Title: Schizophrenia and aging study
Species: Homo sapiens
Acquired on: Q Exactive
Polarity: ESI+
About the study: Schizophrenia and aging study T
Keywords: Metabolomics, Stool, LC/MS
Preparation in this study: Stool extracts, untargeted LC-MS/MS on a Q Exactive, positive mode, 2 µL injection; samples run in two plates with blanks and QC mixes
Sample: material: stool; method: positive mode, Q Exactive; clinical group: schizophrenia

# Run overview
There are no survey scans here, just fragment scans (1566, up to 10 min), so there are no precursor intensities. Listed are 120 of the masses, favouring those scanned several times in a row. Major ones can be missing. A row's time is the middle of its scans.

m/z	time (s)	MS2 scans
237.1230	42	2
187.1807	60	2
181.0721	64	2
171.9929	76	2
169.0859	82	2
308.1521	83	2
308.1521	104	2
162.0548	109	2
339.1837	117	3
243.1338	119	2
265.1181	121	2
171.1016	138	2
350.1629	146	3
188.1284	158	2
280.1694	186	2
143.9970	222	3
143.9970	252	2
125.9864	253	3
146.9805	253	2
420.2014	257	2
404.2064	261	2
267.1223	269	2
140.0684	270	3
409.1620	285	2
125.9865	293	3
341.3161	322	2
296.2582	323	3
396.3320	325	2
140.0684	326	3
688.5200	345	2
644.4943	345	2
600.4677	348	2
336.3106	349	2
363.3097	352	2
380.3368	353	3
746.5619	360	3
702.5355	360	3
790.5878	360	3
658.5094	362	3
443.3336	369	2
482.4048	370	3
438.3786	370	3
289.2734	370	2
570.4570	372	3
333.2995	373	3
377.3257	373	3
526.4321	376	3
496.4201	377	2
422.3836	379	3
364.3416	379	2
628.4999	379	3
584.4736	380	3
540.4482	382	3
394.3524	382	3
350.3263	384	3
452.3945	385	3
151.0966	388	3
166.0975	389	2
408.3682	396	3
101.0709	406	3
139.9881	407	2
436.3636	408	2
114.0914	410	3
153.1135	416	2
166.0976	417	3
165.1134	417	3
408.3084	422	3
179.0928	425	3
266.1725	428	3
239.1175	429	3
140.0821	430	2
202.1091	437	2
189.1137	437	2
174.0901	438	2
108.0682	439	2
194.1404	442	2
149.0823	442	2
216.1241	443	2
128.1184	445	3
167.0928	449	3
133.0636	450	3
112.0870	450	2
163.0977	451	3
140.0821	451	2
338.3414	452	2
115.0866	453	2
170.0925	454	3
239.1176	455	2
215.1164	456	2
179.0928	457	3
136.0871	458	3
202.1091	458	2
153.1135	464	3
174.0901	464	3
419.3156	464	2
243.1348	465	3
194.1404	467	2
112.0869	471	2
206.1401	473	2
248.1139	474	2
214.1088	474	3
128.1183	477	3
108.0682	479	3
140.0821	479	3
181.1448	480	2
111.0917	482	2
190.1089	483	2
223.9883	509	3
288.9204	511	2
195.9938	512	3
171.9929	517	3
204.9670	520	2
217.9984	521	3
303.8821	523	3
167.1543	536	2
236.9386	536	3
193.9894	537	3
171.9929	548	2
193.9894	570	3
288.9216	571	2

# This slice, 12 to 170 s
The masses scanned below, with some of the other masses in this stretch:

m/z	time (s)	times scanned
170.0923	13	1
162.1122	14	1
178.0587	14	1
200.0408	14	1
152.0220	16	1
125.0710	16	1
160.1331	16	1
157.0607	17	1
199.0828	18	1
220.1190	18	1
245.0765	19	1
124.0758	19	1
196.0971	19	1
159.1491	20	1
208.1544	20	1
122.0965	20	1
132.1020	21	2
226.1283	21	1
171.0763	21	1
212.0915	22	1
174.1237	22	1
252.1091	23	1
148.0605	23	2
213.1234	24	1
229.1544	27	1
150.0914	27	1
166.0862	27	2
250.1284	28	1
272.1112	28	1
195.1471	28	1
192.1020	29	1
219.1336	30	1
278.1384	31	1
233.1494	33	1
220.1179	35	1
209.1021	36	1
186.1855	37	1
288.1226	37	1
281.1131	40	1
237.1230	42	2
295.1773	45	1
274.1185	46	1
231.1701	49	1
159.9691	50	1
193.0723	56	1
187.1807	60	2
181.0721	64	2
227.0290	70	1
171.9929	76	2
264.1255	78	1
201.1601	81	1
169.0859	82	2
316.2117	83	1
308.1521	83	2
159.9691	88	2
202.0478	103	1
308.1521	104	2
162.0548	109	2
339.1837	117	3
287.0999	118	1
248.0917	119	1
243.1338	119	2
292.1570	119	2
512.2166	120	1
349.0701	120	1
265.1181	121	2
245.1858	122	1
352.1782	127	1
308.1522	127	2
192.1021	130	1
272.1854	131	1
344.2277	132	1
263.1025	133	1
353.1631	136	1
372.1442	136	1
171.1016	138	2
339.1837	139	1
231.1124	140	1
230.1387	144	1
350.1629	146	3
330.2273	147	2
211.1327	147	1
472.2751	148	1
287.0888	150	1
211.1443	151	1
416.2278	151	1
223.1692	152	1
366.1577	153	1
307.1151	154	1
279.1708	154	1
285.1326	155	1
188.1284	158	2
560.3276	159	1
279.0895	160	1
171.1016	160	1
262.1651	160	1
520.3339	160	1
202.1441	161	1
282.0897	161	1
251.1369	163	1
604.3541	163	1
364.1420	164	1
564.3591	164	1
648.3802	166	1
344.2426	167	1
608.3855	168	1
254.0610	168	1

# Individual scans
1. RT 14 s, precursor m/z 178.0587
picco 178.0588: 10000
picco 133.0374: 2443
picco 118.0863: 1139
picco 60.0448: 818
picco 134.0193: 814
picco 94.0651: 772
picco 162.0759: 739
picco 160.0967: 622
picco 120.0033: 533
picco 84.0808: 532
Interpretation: The ion is C6H9N3NaO2+. Another ion of the same compound would help confirm this.

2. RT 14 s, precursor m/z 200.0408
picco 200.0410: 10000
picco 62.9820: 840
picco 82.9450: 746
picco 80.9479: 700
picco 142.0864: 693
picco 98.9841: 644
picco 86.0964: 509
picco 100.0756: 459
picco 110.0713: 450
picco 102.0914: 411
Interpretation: No confident match or formula.

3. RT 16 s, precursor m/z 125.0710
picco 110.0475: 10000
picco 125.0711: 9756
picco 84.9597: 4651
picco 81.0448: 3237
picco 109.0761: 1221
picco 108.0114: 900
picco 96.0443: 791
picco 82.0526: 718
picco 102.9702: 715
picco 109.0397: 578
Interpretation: Ion C6H9N2O+, likely [M+H]+ of C6H8N2O; structure open.
Peak formulas, by exact mass: 81.0448: C4H5N2+ | 96.0443: C5H6NO+ | 109.0397: C5H5N2O+ | 110.0475: C5H6N2O+• | 125.0711: C6H9N2O+ (precursor)

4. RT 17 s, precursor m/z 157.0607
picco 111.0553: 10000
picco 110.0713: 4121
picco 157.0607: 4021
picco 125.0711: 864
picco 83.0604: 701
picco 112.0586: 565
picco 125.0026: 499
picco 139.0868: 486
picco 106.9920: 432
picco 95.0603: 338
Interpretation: [M+H]+ of C6H8N2O3, probably O=C(O)C(O)Cc1c[nH]cn1.
Peak formulas, by exact mass: 83.0604: C4H7N2+ | 111.0553: C5H7N2O+ | 157.0607: C6H9N2O3+ (precursor)
Ranked candidates for C6H8N2O3 [M+H]+: O=C(O)C(O)Cc1c[nH]cn1: 73% | something else: 27%

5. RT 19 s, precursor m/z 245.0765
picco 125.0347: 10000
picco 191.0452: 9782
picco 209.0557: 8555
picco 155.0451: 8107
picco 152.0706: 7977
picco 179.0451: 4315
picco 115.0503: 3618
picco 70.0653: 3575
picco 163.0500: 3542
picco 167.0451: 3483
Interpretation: Mass differences fit 2 H2O to 209.0557, 3 H2O to 191.0452. Ranked ion formulas (unconfirmed): C9H13N2O6+ 0.90. The first would be C9H12N2O6 as [M+H]+. Assuming C9H13N2O6+: assigned ions: 209.0557 C9H9N2O4+, 191.0452 C9H7N2O3+, 179.0451 C8H7N2O3+, 167.0451 C7H7N2O3+, 163.0500 C8H7N2O2+, 155.0451 C6H7N2O3+, 152.0706 C8H10NO2+, 125.0347 C5H5N2O2+, 115.0503 C4H7N2O2+, 70.0653 C4H8N+. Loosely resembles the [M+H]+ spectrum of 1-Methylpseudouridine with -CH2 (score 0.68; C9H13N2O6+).

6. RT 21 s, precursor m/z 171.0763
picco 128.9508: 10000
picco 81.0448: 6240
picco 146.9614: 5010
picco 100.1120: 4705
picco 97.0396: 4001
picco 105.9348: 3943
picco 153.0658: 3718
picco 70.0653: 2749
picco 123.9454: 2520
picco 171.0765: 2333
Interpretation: Ion formula probably C7H11N2O3+. Much of the strong signal is not assigned to this ion.

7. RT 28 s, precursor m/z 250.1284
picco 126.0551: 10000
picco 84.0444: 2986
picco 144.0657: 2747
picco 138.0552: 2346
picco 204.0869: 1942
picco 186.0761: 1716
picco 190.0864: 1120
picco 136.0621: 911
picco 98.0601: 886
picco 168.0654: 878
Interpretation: Tentatively CCOC1OC(CO)C(O)C(O)C1NC(C)=O (C10H19NO6, [M+H]+).
Peak formulas, by exact mass: 84.0444: C4H6NO+ | 98.0601: C5H8NO+ | 126.0551: C6H8NO2+ | 138.0552: C7H8NO2+ | 144.0657: C6H10NO3+ | 168.0654: C8H10NO3+ | 186.0761: C8H12NO4+ | 204.0869: C8H14NO5+
Ranked candidates for C10H19NO6 [M+H]+: CCOC1OC(CO)C(O)C(O)C1NC(C)=O: 69% | something else: 31%

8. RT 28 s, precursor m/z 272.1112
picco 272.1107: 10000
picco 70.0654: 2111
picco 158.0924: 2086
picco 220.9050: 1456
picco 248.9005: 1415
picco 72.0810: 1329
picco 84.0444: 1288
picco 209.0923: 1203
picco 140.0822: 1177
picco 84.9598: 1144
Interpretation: Appears at about the same time as scan 7, and together they fit one molecule, C10H19NO6, as [M+H]+ there and [M+Na]+ here. Without that clue: By mass alone: 140.0822 C6H10N3O+, 84.0444 C4H6NO+, 72.0810 C4H10N+, 70.0654 C4H8N+. Commonly read as 84.0444 (glutamate or glutamine fragment), 70.0654 (proline immonium), though other structures fit.

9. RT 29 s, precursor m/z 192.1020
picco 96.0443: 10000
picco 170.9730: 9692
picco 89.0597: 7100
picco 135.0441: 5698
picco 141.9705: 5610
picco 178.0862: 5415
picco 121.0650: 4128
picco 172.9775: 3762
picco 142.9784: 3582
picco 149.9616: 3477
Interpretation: Ion formula probably C11H14NO2+. Much of the strong signal is not assigned to this ion.

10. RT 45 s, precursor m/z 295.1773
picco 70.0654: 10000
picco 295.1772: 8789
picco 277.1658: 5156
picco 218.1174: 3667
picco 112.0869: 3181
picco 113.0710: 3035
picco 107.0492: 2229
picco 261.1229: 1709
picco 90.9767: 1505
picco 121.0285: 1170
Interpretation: By mass alone: 113.0710 C5H9N2O+, 112.0869 C5H10N3+, 107.0492 C7H7O+, 70.0654 C4H8N+. Commonly read as 70.0654 (proline immonium), though other structures fit.

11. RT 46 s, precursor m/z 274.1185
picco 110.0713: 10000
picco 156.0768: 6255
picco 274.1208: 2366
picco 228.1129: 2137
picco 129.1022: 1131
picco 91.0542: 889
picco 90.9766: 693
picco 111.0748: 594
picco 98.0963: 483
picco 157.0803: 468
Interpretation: Tentatively O=C(Cc1ccccc1)NC(Cc1cnc[nH]1)C(=O)O (C14H15N3O3, [M+H]+). Class: Carboxylic acids and derivatives.
Peak formulas, by exact mass: 91.0542: C7H7+ | 98.0963: C6H12N+ | 110.0713: C5H8N3+ | 156.0768: C6H10N3O2+ | 228.1129: C13H14N3O+ | 274.1208: C14H16N3O3+ (precursor)
Ranked candidates for C14H15N3O3 [M+H]+: O=C(Cc1ccccc1)NC(Cc1cnc[nH]1)C(=O)O: 61% | something else: 39%

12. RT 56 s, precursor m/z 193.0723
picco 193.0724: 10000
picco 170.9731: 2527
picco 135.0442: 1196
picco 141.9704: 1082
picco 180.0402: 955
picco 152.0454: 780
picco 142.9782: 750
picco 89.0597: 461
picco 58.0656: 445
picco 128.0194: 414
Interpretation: By mass alone: 152.0454 C6H6N3O2+, 89.0597 C4H9O2+, 58.0656 C3H8N+. Commonly read as 89.0597 (polyethylene glycol unit), though other structures fit.

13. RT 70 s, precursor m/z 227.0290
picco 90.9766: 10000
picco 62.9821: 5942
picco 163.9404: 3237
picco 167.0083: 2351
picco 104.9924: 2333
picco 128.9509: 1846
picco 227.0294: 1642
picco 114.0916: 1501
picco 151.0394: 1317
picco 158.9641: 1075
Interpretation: Mass differences fit C2H4O2 to 167.0083.

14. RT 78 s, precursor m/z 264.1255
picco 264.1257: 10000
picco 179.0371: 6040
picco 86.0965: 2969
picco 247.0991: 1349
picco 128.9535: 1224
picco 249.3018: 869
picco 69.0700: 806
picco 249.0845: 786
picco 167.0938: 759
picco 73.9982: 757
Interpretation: Mass differences fit NH3 to 247.0991. By mass alone: 86.0965 C5H12N+, 69.0700 C5H9+. Commonly read as 86.0965 (leucine or isoleucine immonium), though other structures fit. Ranked ion formulas (unconfirmed): C14H19ClN3+ 0.39. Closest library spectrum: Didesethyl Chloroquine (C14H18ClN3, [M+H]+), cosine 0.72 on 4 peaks; too weak to name it.

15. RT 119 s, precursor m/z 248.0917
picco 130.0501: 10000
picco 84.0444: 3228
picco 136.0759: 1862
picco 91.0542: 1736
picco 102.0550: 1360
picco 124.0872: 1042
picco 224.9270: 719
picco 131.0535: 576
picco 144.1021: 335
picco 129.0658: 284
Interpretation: Tentatively N-Phenylacetylglutamic acid, O=C(O)CCC(NC(=O)Cc1ccccc1)C(=O)O or a related isomer (C13H15NO5, [M+H-H2O]+). Class: Carboxylic acids and derivatives.
Peak formulas, by exact mass: 84.0444: C4H6NO+ | 91.0542: C7H7+ | 102.0550: C4H8NO2+ | 130.0501: C5H8NO3+ | 136.0759: C8H10NO+
Ranked candidates for C13H15NO5 [M+H-H2O]+: N-Phenylacetylglutamic acid, O=C(O)CCC(NC(=O)Cc1ccccc1)C(=O)O: 44% | something else: 56%

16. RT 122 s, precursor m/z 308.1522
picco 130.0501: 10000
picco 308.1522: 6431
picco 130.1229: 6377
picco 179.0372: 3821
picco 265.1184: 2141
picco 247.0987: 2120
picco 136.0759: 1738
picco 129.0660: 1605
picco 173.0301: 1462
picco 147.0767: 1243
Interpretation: The ion is C16H23ClN3O+.

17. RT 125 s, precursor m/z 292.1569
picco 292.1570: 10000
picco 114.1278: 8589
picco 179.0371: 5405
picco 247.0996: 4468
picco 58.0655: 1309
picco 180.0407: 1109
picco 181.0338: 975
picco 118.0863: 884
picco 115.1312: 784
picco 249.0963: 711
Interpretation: [M+H]+ of C16H22ClN3, probably Desethylchloroquine, CCNCCCC(C)Nc1ccnc2cc(Cl)ccc12. Class: Quinolines and derivatives.
Peak formulas, by exact mass: 58.0655: C3H8N+ | 114.1278: C7H16N+ | 179.0371: C9H8ClN2+ | 247.0996: C14H16ClN2+ | 292.1570: C16H23ClN3+ (precursor)
Ranked candidates for C16H22ClN3 [M+H]+: Desethylchloroquine, CCNCCCC(C)Nc1ccnc2cc(Cl)ccc12: 76% | CC(CCCN(C)C)Nc1ccnc2cc(Cl)ccc12: 3% | something else: 21%

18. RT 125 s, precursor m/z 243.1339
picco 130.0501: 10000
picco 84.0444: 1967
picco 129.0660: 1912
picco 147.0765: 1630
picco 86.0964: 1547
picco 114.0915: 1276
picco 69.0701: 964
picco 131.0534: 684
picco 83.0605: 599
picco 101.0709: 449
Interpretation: Ion C11H19N2O4+, likely [M+H]+ of C11H18N2O4; structure open. Class: Carboxylic acids and derivatives.
Peak formulas, by exact mass: 69.0701: C5H9+ | 83.0605: C4H7N2+ | 84.0444: C4H6NO+ | 86.0964: C5H12N+ | 101.0709: C4H9N2O+ | 114.0915: C6H12NO+ | 129.0660: C5H9N2O2+ | 130.0501: C5H8NO3+ | 147.0765: C5H11N2O3+

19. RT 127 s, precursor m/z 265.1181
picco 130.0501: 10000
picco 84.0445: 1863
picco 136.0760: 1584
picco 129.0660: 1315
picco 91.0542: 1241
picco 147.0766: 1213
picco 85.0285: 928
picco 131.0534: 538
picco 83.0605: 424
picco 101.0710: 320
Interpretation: C13H16N2O4, seen as [M+H]+. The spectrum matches Phenylacetylglutamine, N=C(O)CCC(N=C(O)Cc1ccccc1)C(=O)O (MSI level 2). Regioisomers cannot be ruled out by MS2. Belongs to Organic acids and derivatives / Carboxylic acids and derivatives.
Peak formulas, by exact mass: 83.0605: C4H7N2+ | 84.0445: C4H6NO+ | 91.0542: C7H7+ benzyl/tropylium | 101.0710: C4H9N2O+ | 129.0660: C5H9N2O2+ | 130.0501: C5H8NO3+ | 136.0760: C8H10NO+ | 147.0766: C5H11N2O3+

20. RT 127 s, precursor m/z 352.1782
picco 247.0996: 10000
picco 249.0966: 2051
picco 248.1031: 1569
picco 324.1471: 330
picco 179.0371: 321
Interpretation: Ion formula probably C18H27ClN3O2+.
Peak formulas, by exact mass: 247.0996: C14H16ClN2+
Ranked candidates for C18H26ClN3O2 [M+H]+: CC[N+]([O-])(CCO)CCCC(C)Nc1ccnc2cc(Cl)ccc12: 11% | CC(CCCN(CCO)CCO)Nc1ccnc2cc(Cl)ccc12: 10% | something else: 79%

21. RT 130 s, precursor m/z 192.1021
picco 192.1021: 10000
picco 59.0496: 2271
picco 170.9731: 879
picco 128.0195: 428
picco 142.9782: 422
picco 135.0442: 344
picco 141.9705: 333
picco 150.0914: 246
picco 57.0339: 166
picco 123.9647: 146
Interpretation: Ion formula probably C11H14NO2+.
Peak formulas, by exact mass: 57.0339: C3H5O+ | 59.0496: C3H7O+ | 135.0442: C8H7O2+ | 150.0914: C9H12NO+ | 192.1021: C11H14NO2+ (precursor)

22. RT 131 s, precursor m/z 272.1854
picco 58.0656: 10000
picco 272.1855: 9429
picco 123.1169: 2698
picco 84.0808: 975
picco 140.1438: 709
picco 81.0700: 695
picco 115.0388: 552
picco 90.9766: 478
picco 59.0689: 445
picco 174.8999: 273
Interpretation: Ion C14H26NO4+, likely [M+H]+ of C14H25NO4; structure open. Class: Fatty Acyls.
Peak formulas, by exact mass: 58.0656: C3H8N+ | 81.0700: C6H9+ | 84.0808: C5H10N+ | 115.0388: C5H7O3+ | 123.1169: C9H15+ | 140.1438: C9H18N+ | 272.1855: C14H26NO4+ (precursor)
Ranked candidates for C14H25NO4 [M+H]+: COC(=O)CCC(=O)OC1CC(C)(C)NC(C)(C)C1: 25% | CC1(C)CC(OC(=O)CCCC(=O)O)CC(C)(C)N1: 23% | CC(CC(=O)OC1CC(C)(C)NC(C)(C)C1)C(=O)O: 4% | something else: 48%

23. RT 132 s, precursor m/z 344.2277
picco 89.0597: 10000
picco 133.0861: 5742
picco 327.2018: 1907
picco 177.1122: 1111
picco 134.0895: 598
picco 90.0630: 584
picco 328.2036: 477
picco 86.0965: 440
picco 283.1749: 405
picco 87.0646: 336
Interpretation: C14H30O8, seen as [M+NH4]+; assigned to heptaethylene glycol, OCCOCCOCCOCCOCCOCCOCCO. Class: Organooxygen compounds.
Peak formulas, by exact mass: 89.0597: C4H9O2+ | 133.0861: C6H13O3+ | 177.1122: C8H17O4+ | 283.1749: C12H27O7+ | 327.2018: C14H31O8+
Ranked candidates for C14H30O8 [M+NH4]+: heptaethylene glycol, OCCOCCOCCOCCOCCOCCOCCO: 94% | something else: 6%

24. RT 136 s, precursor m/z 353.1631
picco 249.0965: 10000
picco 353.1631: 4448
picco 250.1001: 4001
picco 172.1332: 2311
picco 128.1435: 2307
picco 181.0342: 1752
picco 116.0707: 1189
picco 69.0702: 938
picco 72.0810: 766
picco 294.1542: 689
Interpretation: By mass alone: 172.1332 C9H18NO2+, 128.1435 C8H18N+, 116.0707 C5H10NO2+, 72.0810 C4H10N+, 69.0702 C5H9+.

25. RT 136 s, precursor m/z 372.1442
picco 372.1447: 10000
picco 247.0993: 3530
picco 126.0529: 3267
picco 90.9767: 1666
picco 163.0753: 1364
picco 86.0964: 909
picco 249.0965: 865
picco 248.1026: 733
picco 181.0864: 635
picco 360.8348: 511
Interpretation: Ion C18H24ClN3NaO2+, likely [M+Na]+ of C18H24ClN3O2; structure open. Class: Quinolines and derivatives. Another ion of the same compound would help confirm this.
Peak formulas, by exact mass: 86.0964: C5H12N+ | 126.0529: C4H9NNaO2+ | 163.0753: C10H11O2+ | 247.0993: C14H16ClN2+ | 372.1447: C18H24ClN3NaO2+ (precursor)

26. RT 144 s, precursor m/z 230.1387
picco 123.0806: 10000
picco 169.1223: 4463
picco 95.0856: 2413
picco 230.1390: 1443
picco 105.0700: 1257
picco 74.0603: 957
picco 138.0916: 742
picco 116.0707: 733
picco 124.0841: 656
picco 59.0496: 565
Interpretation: The ion is C11H20NO4+.
Peak formulas, by exact mass: 59.0496: C3H7O+ | 74.0603: C3H8NO+ | 95.0856: C7H11+ | 105.0700: C8H9+ | 116.0707: C5H10NO2+ | 123.0806: C8H11O+ | 138.0916: C8H12NO+ | 169.1223: C10H17O2+ | 230.1390: C11H20NO4+ (precursor)

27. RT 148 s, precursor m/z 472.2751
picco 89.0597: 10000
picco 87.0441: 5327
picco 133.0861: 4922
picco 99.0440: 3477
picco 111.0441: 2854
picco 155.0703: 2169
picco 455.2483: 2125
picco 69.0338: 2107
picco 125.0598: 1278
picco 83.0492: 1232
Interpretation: Ion C20H42NO11+, likely [M+NH4]+ of C20H38O11; structure open.
Peak formulas, by exact mass: 69.0338: C4H5O+ | 83.0492: C5H7O+ | 87.0441: C4H7O2+ | 89.0597: C4H9O2+ | 99.0440: C5H7O2+ | 111.0441: C6H7O2+ | 125.0598: C7H9O2+ | 133.0861: C6H13O3+ | 155.0703: C8H11O3+ | 455.2483: C20H39O11+
Ranked candidates for C20H38O11 [M+NH4]+: OCCOCCOCCOCCOC1COC2C(OCCOCCOCCO)COC12 (in silico): 12% | OCCOCCOCCOCCOC=COC=COCCOCCOCCOCCO (in silico): 3% | something else: 85%

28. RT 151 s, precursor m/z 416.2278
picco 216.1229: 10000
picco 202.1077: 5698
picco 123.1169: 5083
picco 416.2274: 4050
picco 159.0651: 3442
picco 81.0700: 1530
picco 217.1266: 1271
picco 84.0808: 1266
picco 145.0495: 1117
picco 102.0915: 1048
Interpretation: Ion C20H34NO8+, likely [M+H]+ of C20H33NO8; structure open.
Peak formulas, by exact mass: 81.0700: C6H9+ | 84.0808: C5H10N+ | 102.0915: C5H12NO+ | 123.1169: C9H15+ | 145.0495: C6H9O4+ | 159.0651: C7H11O4+ | 202.1077: C9H16NO4+ | 216.1229: C10H18NO4+ | 416.2274: C20H34NO8+ (precursor)

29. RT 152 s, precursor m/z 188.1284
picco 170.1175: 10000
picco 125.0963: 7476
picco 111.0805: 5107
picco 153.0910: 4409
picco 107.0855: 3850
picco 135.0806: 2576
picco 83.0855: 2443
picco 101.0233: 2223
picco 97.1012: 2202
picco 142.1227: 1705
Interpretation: The ion is C9H18NO3+.
Peak formulas, by exact mass: 83.0855: C6H11+ | 97.1012: C7H13+ | 101.0233: C4H5O3+ | 107.0855: C8H11+ | 111.0805: C7H11O+ | 125.0963: C8H13O+ | 135.0806: C9H11O+ | 142.1227: C8H16NO+ | 153.0910: C9H13O2+ | 170.1175: C9H16NO2+

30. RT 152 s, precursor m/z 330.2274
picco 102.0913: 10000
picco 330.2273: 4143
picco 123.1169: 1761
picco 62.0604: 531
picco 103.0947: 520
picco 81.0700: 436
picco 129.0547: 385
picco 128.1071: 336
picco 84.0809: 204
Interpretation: Ion C17H32NO5+, likely [M+H]+ of C17H31NO5; structure open. Class: Fatty Acyls.
Peak formulas, by exact mass: 62.0604: C2H8NO+ | 81.0700: C6H9+ | 102.0913: C5H12NO+ | 123.1169: C9H15+ | 330.2273: C17H32NO5+ (precursor)
Ranked candidates for C17H31NO5 [M+H]+: CCOC(=O)CCC(=O)OC1CC(C)(C)N(CCO)C(C)(C)C1 (in silico): 20% | CCOC(=O)CCC(=O)OC(C)N1C(C)(C)CC(O)CC1(C)C: 3% | something else: 77%

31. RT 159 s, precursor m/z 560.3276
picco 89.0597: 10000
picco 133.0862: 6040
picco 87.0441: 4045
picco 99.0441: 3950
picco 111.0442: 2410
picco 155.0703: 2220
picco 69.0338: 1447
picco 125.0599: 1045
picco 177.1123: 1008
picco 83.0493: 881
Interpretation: Ion C24H50NO13+, likely [M+NH4]+ of C24H46O13; structure open.
Peak formulas, by exact mass: 69.0338: C4H5O+ | 83.0493: C5H7O+ | 87.0441: C4H7O2+ | 89.0597: C4H9O2+ | 99.0441: C5H7O2+ | 111.0442: C6H7O2+ | 125.0599: C7H9O2+ | 133.0862: C6H13O3+ | 155.0703: C8H11O3+ | 177.1123: C8H17O4+

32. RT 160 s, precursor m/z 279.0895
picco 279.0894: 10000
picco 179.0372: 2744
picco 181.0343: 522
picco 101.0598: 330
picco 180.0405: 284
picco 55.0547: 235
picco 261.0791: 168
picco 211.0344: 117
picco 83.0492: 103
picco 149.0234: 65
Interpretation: Ion C14H16ClN2O2+, likely [M+H]+ of C14H15ClN2O2; structure open. Class: Quinolines and derivatives.
Peak formulas, by exact mass: 55.0547: C4H7+ | 101.0598: C5H9O2+ | 179.0372: C9H8ClN2+ | 261.0791: C14H14ClN2O+ | 279.0894: C14H16ClN2O2+ (precursor)
Ranked candidates for C14H15ClN2O2 [M+H]+: 4-[(5-chloroquinolin-8-yl)amino]pentanoic acid, CC(CCC(=O)O)Nc1ccc(Cl)c2cccnc12: 13% | 4-[(7-chloroquinolin-4-yl)amino]pentanoic acid, CC(CCC(=O)O)Nc1ccnc2cc(Cl)ccc12: 12% | something else: 75%

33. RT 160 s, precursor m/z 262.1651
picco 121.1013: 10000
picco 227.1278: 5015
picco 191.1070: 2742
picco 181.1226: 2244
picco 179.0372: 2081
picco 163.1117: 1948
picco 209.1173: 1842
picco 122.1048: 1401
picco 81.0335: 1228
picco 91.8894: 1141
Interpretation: Ion C12H24NO5+, likely [M+NH4]+ of C12H20O5; structure open.
Peak formulas, by exact mass: 81.0335: C5H5O+ | 121.1013: C9H13+ | 163.1117: C11H15O+ | 181.1226: C11H17O2+ | 191.1070: C12H15O2+ | 209.1173: C12H17O3+ | 227.1278: C12H19O4+

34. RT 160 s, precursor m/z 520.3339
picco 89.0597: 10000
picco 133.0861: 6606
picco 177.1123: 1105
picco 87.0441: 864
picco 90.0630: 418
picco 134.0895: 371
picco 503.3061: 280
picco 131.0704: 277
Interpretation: Putatively undecaethylene glycol (C22H46O12, [M+NH4]+): C(CO)OCCOCCOCCOCCOCCOCCOCCOCCOCCOCCO No standard was run, so an isomer is possible. Belongs to Organic oxygen compounds / Organooxygen compounds.
Peak formulas, by exact mass: 87.0441: C4H7O2+ | 89.0597: C4H9O2+ | 131.0704: C6H11O3+ | 133.0861: C6H13O3+ | 177.1123: C8H17O4+ | 503.3061: C22H47O12+

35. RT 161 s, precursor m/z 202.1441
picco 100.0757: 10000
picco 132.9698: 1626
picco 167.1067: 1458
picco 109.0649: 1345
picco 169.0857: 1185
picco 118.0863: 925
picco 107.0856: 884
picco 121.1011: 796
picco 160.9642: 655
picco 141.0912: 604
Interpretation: The ion is C10H20NO3+.
Peak formulas, by exact mass: 100.0757: C5H10NO+ | 107.0856: C8H11+ | 109.0649: C7H9O+ | 118.0863: C5H12NO2+ | 121.1011: C9H13+ | 141.0912: C8H13O2+ | 167.1067: C10H15O2+

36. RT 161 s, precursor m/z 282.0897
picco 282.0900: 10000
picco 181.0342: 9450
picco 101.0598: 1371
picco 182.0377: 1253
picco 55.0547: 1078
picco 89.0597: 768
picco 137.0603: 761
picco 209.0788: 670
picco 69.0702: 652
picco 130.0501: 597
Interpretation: By mass alone: 130.0501 C5H8NO3+, 101.0598 C5H9O2+, 89.0597 C4H9O2+, 69.0702 C5H9+, 55.0547 C4H7+.

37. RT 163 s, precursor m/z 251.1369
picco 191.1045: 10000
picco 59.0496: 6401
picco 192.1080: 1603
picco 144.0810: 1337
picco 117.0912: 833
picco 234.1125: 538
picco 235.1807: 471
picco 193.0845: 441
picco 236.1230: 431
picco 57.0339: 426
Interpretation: By mass alone: 117.0912 C6H13O2+, 59.0496 C3H7O+.

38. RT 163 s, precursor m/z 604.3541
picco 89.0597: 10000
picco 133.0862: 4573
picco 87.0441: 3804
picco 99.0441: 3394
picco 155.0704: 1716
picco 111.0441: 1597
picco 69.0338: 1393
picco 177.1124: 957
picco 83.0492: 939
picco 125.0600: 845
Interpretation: Ion C26H54NO14+, likely [M+NH4]+ of C26H50O14; structure open.
Peak formulas, by exact mass: 69.0338: C4H5O+ | 83.0492: C5H7O+ | 87.0441: C4H7O2+ | 89.0597: C4H9O2+ | 99.0441: C5H7O2+ | 111.0441: C6H7O2+ | 125.0600: C7H9O2+ | 133.0862: C6H13O3+ | 155.0704: C8H11O3+ | 177.1124: C8H17O4+

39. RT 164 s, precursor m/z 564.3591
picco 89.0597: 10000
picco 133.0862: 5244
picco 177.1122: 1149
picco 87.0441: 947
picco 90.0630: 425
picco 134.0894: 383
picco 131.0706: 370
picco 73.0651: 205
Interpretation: Neutral formula C24H50O13 ([M+NH4]+); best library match dodecaethylene glycol, SMILES OCCOCCOCCOCCOCCOCCOCCOCCOCCOCCOCCOCCO.
Peak formulas, by exact mass: 73.0651: C4H9O+ | 87.0441: C4H7O2+ | 89.0597: C4H9O2+ | 131.0706: C6H11O3+ | 133.0862: C6H13O3+ | 177.1122: C8H17O4+

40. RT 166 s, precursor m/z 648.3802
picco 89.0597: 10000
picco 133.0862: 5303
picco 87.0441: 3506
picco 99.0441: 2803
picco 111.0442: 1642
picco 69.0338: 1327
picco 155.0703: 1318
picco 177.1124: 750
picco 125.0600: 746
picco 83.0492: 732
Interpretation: Ion C28H58NO15+, likely [M+NH4]+ of C28H54O15; structure open.
Peak formulas, by exact mass: 69.0338: C4H5O+ | 83.0492: C5H7O+ | 87.0441: C4H7O2+ | 89.0597: C4H9O2+ | 99.0441: C5H7O2+ | 111.0442: C6H7O2+ | 125.0600: C7H9O2+ | 133.0862: C6H13O3+ | 155.0703: C8H11O3+ | 177.1124: C8H17O4+
Ranked candidates for C28H54O15 [M+NH4]+: OCCOCCOCCOCCOCCOCCOC1COC2C(OCCOCCOCCOCCOCCO)COC12 (in silico): 14% | something else: 86%

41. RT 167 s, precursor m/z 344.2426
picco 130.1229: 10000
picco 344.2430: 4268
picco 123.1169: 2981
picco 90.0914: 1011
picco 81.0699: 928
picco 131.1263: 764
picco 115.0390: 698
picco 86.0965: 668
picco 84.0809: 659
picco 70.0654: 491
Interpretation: Ion C18H34NO5+, likely [M+H]+ of C18H33NO5; structure open.
Peak formulas, by exact mass: 70.0654: C4H8N+ | 81.0699: C6H9+ | 84.0809: C5H10N+ | 86.0965: C5H12N+ | 90.0914: C4H12NO+ | 115.0390: C5H7O3+ | 123.1169: C9H15+ | 130.1229: C7H16NO+ | 344.2430: C18H34NO5+ (precursor)

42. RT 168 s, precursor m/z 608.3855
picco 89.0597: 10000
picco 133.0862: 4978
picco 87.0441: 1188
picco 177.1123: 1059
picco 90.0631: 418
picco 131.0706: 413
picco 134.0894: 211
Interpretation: C26H54O14, [M+NH4]+: HO-PEG13-OH or an isomer (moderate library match). OCCOCCOCCOCCOCCOCCOCCOCCOCCOCCOCCOCCOCCO.
Peak formulas, by exact mass: 87.0441: C4H7O2+ | 89.0597: C4H9O2+ | 133.0862: C6H13O3+ | 177.1123: C8H17O4+

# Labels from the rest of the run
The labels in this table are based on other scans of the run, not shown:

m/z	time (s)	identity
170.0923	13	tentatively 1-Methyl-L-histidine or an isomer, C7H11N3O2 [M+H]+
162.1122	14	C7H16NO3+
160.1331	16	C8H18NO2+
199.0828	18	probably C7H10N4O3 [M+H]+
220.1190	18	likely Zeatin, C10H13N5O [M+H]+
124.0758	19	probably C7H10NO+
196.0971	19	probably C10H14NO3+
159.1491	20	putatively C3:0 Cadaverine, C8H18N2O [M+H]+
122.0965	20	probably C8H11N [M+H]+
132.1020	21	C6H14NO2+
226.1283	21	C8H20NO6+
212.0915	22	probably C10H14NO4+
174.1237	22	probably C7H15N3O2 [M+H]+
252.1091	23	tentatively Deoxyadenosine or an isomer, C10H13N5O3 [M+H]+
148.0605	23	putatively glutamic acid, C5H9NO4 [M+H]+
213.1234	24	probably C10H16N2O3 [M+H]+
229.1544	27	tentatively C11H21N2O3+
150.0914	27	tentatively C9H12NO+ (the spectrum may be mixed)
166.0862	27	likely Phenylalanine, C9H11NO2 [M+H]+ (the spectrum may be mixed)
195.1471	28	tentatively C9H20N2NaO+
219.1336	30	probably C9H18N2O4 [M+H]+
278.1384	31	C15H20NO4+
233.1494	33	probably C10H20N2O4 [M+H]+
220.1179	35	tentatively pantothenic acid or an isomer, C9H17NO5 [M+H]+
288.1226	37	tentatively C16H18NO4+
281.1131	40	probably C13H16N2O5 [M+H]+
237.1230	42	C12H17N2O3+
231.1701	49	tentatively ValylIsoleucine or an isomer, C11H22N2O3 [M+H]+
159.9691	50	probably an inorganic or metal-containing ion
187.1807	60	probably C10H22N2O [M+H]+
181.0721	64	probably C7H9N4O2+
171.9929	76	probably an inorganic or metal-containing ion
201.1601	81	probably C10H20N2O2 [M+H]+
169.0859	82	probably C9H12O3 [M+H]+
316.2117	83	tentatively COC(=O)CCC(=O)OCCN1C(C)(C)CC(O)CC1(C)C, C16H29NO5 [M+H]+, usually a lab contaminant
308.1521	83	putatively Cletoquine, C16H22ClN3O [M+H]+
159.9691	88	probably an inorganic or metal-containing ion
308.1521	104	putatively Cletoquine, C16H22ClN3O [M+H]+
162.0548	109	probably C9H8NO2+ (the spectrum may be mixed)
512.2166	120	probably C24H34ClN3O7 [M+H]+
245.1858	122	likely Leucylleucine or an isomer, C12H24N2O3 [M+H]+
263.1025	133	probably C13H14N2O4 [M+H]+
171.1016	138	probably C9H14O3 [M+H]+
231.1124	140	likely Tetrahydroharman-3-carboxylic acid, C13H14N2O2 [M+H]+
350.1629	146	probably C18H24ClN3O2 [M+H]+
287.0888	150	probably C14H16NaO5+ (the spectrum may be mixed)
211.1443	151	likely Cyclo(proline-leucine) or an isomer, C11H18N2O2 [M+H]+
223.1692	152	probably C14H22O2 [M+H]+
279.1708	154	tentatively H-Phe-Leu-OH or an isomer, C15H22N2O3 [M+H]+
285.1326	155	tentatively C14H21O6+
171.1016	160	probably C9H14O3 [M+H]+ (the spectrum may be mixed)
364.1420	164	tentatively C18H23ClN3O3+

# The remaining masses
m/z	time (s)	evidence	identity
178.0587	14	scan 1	probably C6H9N3NaO2+
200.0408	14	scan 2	no label
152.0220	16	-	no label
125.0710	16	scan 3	probably C6H8N2O [M+H]+
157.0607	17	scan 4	likely O=C(O)C(O)Cc1c[nH]cn1, C6H8N2O3 [M+H]+
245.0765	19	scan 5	no label
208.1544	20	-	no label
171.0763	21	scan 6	tentatively C7H11N2O3+ (the spectrum may be mixed)
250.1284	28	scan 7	tentatively CCOC1OC(CO)C(O)C(O)C1NC(C)=O, C10H19NO6 [M+H]+
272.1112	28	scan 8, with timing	probably [M+Na]+ of the molecule that gives 250.1284 (tentatively CCOC1OC(CO)C(O)C(O)C1NC(C)=O)
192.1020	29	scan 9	tentatively C11H14NO2+ (the spectrum may be mixed)
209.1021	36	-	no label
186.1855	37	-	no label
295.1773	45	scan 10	no label
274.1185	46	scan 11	tentatively O=C(Cc1ccccc1)NC(Cc1cnc[nH]1)C(=O)O, C14H15N3O3 [M+H]+
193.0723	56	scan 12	no label
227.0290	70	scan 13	no label
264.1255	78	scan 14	no label
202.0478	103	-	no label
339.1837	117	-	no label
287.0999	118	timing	probably [M+Na]+ of the molecule that gives 265.1181 (putatively Phenylacetylglutamine)
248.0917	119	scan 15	tentatively N-Phenylacetylglutamic acid or an isomer, C13H15NO5 [M+H-H2O]+
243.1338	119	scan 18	probably C11H18N2O4 [M+H]+
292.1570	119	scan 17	likely Desethylchloroquine, C16H22ClN3 [M+H]+
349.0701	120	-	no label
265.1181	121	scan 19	putatively Phenylacetylglutamine, C13H16N2O4 [M+H]+
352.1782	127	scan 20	tentatively C18H27ClN3O2+
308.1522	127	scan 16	probably C16H23ClN3O+
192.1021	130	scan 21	tentatively C11H14NO2+
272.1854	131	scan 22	probably C14H25NO4 [M+H]+
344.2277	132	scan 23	heptaethylene glycol, C14H30O8 [M+NH4]+, usually a lab contaminant
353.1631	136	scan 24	no label
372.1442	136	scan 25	probably C18H24ClN3O2 [M+Na]+
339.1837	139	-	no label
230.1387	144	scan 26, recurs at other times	C11H20NO4+ (perhaps background, or a peak's tail)
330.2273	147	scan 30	probably C17H31NO5 [M+H]+
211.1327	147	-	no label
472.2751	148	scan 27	probably C20H38O11 [M+NH4]+, in a PEG-type series, so probably a contaminant
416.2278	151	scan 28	probably C20H33NO8 [M+H]+
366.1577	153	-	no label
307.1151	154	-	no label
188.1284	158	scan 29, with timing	probably [M+NH4]+ of the molecule that gives 171.1016 (C9H14O3)
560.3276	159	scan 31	probably C24H46O13 [M+NH4]+, in a PEG-type series, so probably a contaminant
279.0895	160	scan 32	probably C14H15ClN2O2 [M+H]+
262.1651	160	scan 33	probably C12H20O5 [M+NH4]+
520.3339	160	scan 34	putatively undecaethylene glycol, C22H46O12 [M+NH4]+, usually a lab contaminant
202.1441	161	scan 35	C10H20NO3+
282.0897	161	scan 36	no label
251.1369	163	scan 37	no label
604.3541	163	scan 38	probably C26H50O14 [M+NH4]+, in a PEG-type series, so probably a contaminant
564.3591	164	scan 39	putatively dodecaethylene glycol, C24H50O13 [M+NH4]+, usually a lab contaminant
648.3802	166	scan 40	probably C28H54O15 [M+NH4]+, in a PEG-type series, so probably a contaminant
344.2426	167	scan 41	probably C18H33NO5 [M+H]+
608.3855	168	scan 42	tentatively HO-PEG13-OH or an isomer, C26H54O14 [M+NH4]+, usually a lab contaminant
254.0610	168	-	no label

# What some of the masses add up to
- At 28 s, 2 masses probably come from one molecule, tentatively CCOC1OC(CO)C(O)C(O)C1NC(C)=O (C10H19NO6): 250.1284 [M+H]+ and 272.1112 [M+Na]+.
- At 121 s, 2 masses probably come from one molecule, putatively Phenylacetylglutamine (C13H16N2O4): 265.1181 [M+H]+ and 287.0999 [M+Na]+.
- At 160 s, 2 masses probably come from one molecule, C9H14O3: 171.1016 [M+H]+ and 188.1284 [M+NH4]+.